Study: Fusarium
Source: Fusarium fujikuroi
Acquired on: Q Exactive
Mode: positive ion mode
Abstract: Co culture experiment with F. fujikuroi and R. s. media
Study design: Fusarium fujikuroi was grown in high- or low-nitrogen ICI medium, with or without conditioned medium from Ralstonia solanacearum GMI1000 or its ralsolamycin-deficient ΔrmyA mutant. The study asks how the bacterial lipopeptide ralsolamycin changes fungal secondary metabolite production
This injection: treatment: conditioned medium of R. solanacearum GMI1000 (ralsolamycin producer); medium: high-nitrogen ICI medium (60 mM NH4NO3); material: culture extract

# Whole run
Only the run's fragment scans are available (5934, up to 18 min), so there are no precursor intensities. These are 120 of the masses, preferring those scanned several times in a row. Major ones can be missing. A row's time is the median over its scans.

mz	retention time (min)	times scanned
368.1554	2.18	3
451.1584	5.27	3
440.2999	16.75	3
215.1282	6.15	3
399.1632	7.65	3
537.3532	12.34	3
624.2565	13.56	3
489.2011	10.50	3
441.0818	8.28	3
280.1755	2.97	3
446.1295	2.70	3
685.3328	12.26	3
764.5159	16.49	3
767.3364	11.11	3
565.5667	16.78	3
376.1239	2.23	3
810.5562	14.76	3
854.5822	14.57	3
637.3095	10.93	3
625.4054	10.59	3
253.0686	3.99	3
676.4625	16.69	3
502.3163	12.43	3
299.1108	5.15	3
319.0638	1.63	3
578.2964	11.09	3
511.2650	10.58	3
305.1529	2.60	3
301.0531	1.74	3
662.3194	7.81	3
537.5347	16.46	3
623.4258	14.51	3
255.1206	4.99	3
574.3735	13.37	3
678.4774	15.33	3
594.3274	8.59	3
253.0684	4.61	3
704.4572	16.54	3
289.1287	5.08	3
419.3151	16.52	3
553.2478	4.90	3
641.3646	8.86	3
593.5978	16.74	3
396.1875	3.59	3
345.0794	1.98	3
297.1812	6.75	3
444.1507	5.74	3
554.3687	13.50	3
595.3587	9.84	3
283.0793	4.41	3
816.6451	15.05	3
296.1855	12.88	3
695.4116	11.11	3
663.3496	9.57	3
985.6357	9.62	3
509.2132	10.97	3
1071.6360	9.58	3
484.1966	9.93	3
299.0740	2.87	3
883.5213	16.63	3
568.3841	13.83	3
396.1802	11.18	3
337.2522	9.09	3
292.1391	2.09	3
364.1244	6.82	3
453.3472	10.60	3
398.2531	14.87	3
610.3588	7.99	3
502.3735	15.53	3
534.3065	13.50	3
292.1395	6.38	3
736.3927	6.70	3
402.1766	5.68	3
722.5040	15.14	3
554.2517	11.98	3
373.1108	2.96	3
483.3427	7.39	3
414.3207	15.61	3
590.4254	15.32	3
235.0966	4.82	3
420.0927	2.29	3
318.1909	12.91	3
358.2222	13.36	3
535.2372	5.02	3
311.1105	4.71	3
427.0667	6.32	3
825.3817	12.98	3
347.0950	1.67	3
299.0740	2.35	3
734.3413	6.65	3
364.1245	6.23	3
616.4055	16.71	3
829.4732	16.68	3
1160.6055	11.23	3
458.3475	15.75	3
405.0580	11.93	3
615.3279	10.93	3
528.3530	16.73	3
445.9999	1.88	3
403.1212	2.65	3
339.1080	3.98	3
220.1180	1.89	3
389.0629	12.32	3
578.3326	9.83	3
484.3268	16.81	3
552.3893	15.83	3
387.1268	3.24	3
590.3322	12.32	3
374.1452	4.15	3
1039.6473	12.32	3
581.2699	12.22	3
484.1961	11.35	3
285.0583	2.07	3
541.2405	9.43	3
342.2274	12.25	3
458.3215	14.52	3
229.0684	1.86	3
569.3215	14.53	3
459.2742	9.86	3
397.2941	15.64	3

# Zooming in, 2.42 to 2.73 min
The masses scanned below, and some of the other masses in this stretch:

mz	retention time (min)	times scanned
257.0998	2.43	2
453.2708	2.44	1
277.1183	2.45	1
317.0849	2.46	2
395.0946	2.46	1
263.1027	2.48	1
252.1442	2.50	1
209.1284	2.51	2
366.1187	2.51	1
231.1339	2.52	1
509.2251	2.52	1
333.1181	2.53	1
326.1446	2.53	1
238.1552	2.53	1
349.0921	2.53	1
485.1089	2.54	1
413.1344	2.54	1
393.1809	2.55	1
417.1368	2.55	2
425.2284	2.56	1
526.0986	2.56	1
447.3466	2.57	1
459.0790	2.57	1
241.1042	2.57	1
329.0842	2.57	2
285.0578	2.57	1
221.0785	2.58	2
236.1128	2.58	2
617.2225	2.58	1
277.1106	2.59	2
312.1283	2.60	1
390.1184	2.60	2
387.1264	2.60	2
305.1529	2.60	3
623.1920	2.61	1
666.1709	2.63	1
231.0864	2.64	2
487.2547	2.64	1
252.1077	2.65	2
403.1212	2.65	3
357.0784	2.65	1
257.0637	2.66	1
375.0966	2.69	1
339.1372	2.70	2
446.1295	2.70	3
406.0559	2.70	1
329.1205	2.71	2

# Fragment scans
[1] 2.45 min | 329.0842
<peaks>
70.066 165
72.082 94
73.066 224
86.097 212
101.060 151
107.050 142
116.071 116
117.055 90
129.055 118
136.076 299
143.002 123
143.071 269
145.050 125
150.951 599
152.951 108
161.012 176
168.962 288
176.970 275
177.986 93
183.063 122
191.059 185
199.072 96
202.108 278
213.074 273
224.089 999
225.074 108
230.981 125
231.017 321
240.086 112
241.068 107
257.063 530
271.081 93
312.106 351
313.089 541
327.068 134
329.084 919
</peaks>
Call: Small ions: 129.055 C6H9O3+, 117.055 C5H9O3+, 116.071 C5H10NO2+, 107.050 C7H7O+, 101.060 C5H9O2+, 86.097 C5H12N+.

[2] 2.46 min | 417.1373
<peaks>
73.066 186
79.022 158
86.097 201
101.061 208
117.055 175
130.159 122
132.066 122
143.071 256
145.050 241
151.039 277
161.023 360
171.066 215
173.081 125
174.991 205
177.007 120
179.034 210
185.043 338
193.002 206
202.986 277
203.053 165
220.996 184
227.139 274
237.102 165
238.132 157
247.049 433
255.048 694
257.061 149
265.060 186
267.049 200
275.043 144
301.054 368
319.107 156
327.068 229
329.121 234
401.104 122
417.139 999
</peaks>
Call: Small ions: 132.066 C5H10NO3+, 130.159 C8H20N+, 117.055 C5H9O3+, 101.061 C5H9O2+, 86.097 C5H12N+.

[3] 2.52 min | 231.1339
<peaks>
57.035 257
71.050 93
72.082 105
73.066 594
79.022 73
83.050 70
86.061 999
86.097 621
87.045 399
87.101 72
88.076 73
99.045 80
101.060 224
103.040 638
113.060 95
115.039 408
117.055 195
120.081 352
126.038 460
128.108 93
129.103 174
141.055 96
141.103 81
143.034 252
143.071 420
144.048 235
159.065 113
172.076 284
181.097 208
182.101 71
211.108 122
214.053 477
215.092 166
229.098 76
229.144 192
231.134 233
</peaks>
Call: Ion formula C10H19N2O4+; adduct and structure open. Likely class: Carboxylic acids and derivatives.
Fragment ions: 57.035: C3H5O+; 71.050: C4H7O+; 72.082: C4H10N+; 73.066: C4H9O+; 83.050: C5H7O+; 86.061: C4H8NO+; 86.097: C5H12N+; 87.045: C4H7O2+; 88.076: C4H10NO+; 99.045: C5H7O2+; 101.060: C5H9O2+; 103.040: C4H7O3+; 113.060: C6H9O2+; 115.039: C5H7O3+; 117.055: C5H9O3+; 120.081: C8H10N+; 128.108: C7H14NO+; 129.103: C6H13N2O+; 141.055: C7H9O3+; 141.103: C7H13N2O+; 143.034: C6H7O4+; 159.065: C7H11O4+; 181.097: C9H13N2O2+; 231.134: C10H19N2O4+ (precursor)

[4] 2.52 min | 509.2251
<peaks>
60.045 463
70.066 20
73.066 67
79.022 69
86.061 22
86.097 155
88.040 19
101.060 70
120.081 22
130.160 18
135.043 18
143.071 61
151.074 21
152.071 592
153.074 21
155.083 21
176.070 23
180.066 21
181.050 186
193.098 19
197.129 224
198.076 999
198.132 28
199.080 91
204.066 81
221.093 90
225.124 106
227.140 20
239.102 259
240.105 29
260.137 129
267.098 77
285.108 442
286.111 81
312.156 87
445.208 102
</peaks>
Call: Small ions: 101.060 C5H9O2+, 86.097 C5H12N+.

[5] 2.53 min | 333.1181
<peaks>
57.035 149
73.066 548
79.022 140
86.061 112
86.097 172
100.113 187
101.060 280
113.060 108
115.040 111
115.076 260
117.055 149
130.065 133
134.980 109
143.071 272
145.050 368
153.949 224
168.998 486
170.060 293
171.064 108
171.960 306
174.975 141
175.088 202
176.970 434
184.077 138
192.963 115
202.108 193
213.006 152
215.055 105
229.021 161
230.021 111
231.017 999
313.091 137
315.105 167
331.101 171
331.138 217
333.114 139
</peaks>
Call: Small ions: 130.065 C9H8N+, 117.055 C5H9O3+, 115.076 C6H11O2+, 115.040 C5H7O3+, 113.060 C6H9O2+, 101.060 C5H9O2+, 100.113 C6H14N+, 86.097 C5H12N+, 86.061 C4H8NO+.

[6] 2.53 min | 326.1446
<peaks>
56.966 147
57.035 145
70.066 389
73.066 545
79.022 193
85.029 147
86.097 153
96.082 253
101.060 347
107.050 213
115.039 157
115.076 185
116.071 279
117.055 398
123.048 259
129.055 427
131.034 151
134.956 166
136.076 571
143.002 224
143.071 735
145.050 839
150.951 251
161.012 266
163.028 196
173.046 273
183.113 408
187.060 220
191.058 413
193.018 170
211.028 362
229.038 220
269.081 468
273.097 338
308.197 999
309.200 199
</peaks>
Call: Ion formula probably C12H24NO9+. This ion alone may not settle the call.
Fragment ions: 57.035: C3H5O+; 70.066: C4H8N+; 73.066: C4H9O+; 85.029: C4H5O2+; 86.097: C5H12N+; 96.082: C6H10N+; 101.060: C5H9O2+; 107.050: C7H7O+; 115.039: C5H7O3+; 115.076: C6H11O2+; 116.071: C5H10NO2+; 117.055: C5H9O3+; 129.055: C6H9O3+; 131.034: C5H7O4+; 136.076: C8H10NO+; 145.050: C6H9O4+; 163.028: C8H5NO3+•; 191.058: C10H9NO3+•; 273.097: C12H17O7+

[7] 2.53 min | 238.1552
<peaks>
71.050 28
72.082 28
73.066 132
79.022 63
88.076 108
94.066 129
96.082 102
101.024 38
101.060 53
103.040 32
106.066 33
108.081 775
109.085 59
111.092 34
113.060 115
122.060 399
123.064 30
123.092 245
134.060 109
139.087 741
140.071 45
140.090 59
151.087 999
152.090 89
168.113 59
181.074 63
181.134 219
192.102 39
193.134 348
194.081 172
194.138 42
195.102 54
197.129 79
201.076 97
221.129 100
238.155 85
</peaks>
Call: Ion formula probably C12H20N3O2+.
Fragment ions: 73.066: C4H9O+; 88.076: C4H10NO+; 94.066: C6H8N+; 96.082: C6H10N+; 101.060: C5H9O2+; 108.081: C7H10N+; 113.060: C6H9O2+; 122.060: C7H8NO+; 123.092: C7H11N2+; 134.060: C8H8NO+; 139.087: C7H11N2O+; 140.071: C7H10NO2+; 151.087: C8H11N2O+; 168.113: C8H14N3O+; 181.134: C10H17N2O+; 193.134: C11H17N2O+; 197.129: C10H17N2O2+; 221.129: C12H17N2O2+; 238.155: C12H20N3O2+ (precursor)

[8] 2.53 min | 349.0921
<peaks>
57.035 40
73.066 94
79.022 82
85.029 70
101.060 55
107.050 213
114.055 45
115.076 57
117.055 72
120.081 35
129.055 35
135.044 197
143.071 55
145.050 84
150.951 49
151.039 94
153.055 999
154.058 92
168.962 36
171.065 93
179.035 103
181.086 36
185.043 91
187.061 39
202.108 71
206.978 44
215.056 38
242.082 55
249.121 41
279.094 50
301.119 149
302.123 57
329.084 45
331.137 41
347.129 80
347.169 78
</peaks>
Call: Ion formula C17H17O8+; adduct and structure open.
Fragment ions: 57.035: C3H5O+; 73.066: C4H9O+; 85.029: C4H5O2+; 101.060: C5H9O2+; 107.050: C7H7O+; 115.076: C6H11O2+; 117.055: C5H9O3+; 135.044: C8H7O2+; 145.050: C6H9O4+; 151.039: C8H7O3+; 153.055: C8H9O3+; 171.065: C8H11O4+; 179.035: C9H7O4+

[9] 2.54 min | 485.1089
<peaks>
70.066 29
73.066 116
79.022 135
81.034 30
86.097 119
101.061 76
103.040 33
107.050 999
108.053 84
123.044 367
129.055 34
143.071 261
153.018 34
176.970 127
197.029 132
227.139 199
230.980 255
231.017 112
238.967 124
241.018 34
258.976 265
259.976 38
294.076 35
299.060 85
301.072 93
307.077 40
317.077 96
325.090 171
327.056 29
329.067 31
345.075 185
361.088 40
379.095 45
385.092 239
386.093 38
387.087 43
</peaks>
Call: Small ions: 123.044 C7H7O2+, 107.050 C7H7O+, 101.061 C5H9O2+, 86.097 C5H12N+, 73.066 C4H9O+.

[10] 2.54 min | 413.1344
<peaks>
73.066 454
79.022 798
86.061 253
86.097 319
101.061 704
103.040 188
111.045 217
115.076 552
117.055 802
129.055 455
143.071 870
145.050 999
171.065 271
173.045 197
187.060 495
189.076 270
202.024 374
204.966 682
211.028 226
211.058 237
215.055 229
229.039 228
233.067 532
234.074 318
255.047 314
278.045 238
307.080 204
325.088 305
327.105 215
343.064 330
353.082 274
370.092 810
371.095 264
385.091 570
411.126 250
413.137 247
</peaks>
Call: Small ions: 129.055 C6H9O3+, 117.055 C5H9O3+, 115.076 C6H11O2+, 111.045 C6H7O2+, 103.040 C4H7O3+, 101.061 C5H9O2+, 86.097 C5H12N+, 86.061 C4H8NO+.

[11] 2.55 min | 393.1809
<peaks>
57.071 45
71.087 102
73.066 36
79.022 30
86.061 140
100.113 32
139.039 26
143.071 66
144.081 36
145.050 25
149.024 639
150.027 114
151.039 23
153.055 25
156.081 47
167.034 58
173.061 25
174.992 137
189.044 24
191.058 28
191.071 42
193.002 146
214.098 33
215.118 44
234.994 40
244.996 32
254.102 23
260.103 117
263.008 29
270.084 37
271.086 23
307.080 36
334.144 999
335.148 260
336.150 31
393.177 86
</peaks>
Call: Small ions: 86.061 C4H8NO+.

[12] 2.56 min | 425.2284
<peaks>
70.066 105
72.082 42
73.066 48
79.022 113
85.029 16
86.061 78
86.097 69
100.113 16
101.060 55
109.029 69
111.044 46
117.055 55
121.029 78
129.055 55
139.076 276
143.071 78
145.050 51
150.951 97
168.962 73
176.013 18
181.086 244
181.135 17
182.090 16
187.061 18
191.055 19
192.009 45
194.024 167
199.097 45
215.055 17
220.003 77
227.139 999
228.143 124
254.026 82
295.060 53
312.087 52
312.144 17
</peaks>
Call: Small ions: 129.055 C6H9O3+, 117.055 C5H9O3+, 109.029 C6H5O2+, 101.060 C5H9O2+, 86.097 C5H12N+, 86.061 C4H8NO+. Tentative formulas, best first: C21H33N2O7+, score 0.14.

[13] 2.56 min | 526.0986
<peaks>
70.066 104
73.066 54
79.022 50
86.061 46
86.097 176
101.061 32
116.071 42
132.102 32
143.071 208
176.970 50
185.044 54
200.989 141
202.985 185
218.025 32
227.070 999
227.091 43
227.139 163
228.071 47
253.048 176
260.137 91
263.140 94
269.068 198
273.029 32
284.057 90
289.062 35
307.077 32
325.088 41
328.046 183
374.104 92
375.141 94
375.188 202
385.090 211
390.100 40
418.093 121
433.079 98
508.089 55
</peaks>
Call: Small ions: 86.097 C5H12N+.

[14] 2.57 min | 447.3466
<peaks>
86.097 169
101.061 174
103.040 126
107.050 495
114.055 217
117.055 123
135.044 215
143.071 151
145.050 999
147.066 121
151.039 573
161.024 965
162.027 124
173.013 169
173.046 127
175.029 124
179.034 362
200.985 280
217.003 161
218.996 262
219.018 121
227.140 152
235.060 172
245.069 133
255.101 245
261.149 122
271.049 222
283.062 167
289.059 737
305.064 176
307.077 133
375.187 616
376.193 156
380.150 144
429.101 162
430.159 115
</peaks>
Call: Small ions: 117.055 C5H9O3+, 114.055 C5H8NO2+, 107.050 C7H7O+, 103.040 C4H7O3+, 101.061 C5H9O2+.

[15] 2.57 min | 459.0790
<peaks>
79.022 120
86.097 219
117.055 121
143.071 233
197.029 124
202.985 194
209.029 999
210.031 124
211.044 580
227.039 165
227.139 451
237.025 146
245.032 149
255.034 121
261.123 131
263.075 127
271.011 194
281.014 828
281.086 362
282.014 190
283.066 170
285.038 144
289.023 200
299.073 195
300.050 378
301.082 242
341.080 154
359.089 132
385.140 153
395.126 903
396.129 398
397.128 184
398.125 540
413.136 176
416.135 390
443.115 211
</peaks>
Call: Small ions: 117.055 C5H9O3+, 86.097 C5H12N+.

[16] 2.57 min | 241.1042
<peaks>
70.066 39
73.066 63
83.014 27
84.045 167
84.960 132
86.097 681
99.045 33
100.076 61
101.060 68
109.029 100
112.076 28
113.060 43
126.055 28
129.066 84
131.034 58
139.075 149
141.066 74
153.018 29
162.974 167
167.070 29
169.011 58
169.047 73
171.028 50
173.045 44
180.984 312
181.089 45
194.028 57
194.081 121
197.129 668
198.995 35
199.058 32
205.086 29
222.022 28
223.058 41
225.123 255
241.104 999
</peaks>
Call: Small ions: 131.034 C5H7O4+, 113.060 C6H9O2+, 101.060 C5H9O2+.

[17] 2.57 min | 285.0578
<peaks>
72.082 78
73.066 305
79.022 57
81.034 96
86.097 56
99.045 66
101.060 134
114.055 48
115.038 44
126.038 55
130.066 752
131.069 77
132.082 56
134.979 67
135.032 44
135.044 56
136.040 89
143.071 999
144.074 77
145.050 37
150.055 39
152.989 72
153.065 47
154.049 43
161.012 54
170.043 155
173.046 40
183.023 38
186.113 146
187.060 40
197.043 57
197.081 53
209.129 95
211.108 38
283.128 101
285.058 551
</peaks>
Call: Likely formula C10H14O8 ([M+Na]+, ion C10H14NaO8+). This ion alone may not settle the call.
Fragment ions: 73.066: C4H9O+; 81.034: C5H5O+; 99.045: C5H7O2+; 101.060: C5H9O2+; 115.038: C3H8NaO3+; 135.044: C8H7O2+; 187.060: C8H11O5+; 197.043: C7H10NaO5+; 285.058: C10H14NaO8+ (precursor)

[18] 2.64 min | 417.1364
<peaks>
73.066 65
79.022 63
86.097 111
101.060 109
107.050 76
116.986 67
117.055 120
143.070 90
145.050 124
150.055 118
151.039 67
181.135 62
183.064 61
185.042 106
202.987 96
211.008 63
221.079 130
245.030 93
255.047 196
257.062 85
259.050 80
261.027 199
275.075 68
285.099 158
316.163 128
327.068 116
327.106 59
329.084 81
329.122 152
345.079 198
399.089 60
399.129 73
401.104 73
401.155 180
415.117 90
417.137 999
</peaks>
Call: Small ions: 117.055 C5H9O3+, 107.050 C7H7O+, 101.060 C5H9O2+, 86.097 C5H12N+, 73.066 C4H9O+.

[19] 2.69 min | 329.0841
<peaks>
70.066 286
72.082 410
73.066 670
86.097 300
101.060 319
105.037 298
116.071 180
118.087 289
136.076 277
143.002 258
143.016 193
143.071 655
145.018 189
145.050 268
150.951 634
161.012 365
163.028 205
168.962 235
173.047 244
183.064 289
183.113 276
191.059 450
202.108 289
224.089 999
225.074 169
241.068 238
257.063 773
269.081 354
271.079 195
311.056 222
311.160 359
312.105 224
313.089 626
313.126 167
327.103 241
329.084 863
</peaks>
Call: Small ions: 118.087 C5H12NO2+, 116.071 C5H10NO2+, 101.060 C5H9O2+, 86.097 C5H12N+.

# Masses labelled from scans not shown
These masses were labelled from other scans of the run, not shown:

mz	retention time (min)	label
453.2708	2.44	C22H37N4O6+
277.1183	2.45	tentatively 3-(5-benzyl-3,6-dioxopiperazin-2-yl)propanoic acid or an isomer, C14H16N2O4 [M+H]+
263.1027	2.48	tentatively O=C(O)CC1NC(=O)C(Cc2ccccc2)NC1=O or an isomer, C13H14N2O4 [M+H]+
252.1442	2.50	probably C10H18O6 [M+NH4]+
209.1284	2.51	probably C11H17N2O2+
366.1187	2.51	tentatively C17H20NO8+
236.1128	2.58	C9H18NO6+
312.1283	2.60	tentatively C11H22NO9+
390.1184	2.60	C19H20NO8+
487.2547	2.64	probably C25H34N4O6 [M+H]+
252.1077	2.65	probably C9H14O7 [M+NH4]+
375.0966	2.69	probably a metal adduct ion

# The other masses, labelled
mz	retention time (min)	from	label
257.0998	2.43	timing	probably [M+Na]+ of the molecule that gives 252.1442 (C10H18O6)
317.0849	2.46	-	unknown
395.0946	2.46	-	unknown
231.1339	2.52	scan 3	C10H19N2O4+
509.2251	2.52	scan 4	unknown
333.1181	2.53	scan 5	unknown
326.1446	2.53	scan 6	tentatively C12H24NO9+
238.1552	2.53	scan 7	tentatively C12H20N3O2+
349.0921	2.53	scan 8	C17H17O8+
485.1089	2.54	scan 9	unknown
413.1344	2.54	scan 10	unknown
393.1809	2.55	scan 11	unknown
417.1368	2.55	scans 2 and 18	unknown
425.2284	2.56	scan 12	unknown
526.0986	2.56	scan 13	unknown
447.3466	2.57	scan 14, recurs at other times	unknown (perhaps background, or a peak's tail)
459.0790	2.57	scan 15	unknown
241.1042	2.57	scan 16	unknown
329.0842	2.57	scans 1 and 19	unknown
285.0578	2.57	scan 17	probably C10H14O8 [M+Na]+
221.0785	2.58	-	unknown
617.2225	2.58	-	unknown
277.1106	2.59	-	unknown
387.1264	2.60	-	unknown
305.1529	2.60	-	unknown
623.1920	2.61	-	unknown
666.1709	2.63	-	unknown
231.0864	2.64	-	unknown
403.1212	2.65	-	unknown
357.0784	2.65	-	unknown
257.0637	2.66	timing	probably [M+Na]+ of the molecule that gives 252.1077 (C9H14O7)
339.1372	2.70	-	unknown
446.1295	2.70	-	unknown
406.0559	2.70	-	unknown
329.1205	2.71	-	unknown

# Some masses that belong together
- At 2.50 min, 2 masses probably come from one molecule, C10H18O6: 252.1442 [M+NH4]+ and 257.0998 [M+Na]+.
- At 2.65 min, 2 masses probably come from one molecule, C9H14O7: 252.1077 [M+NH4]+ and 257.0637 [M+Na]+.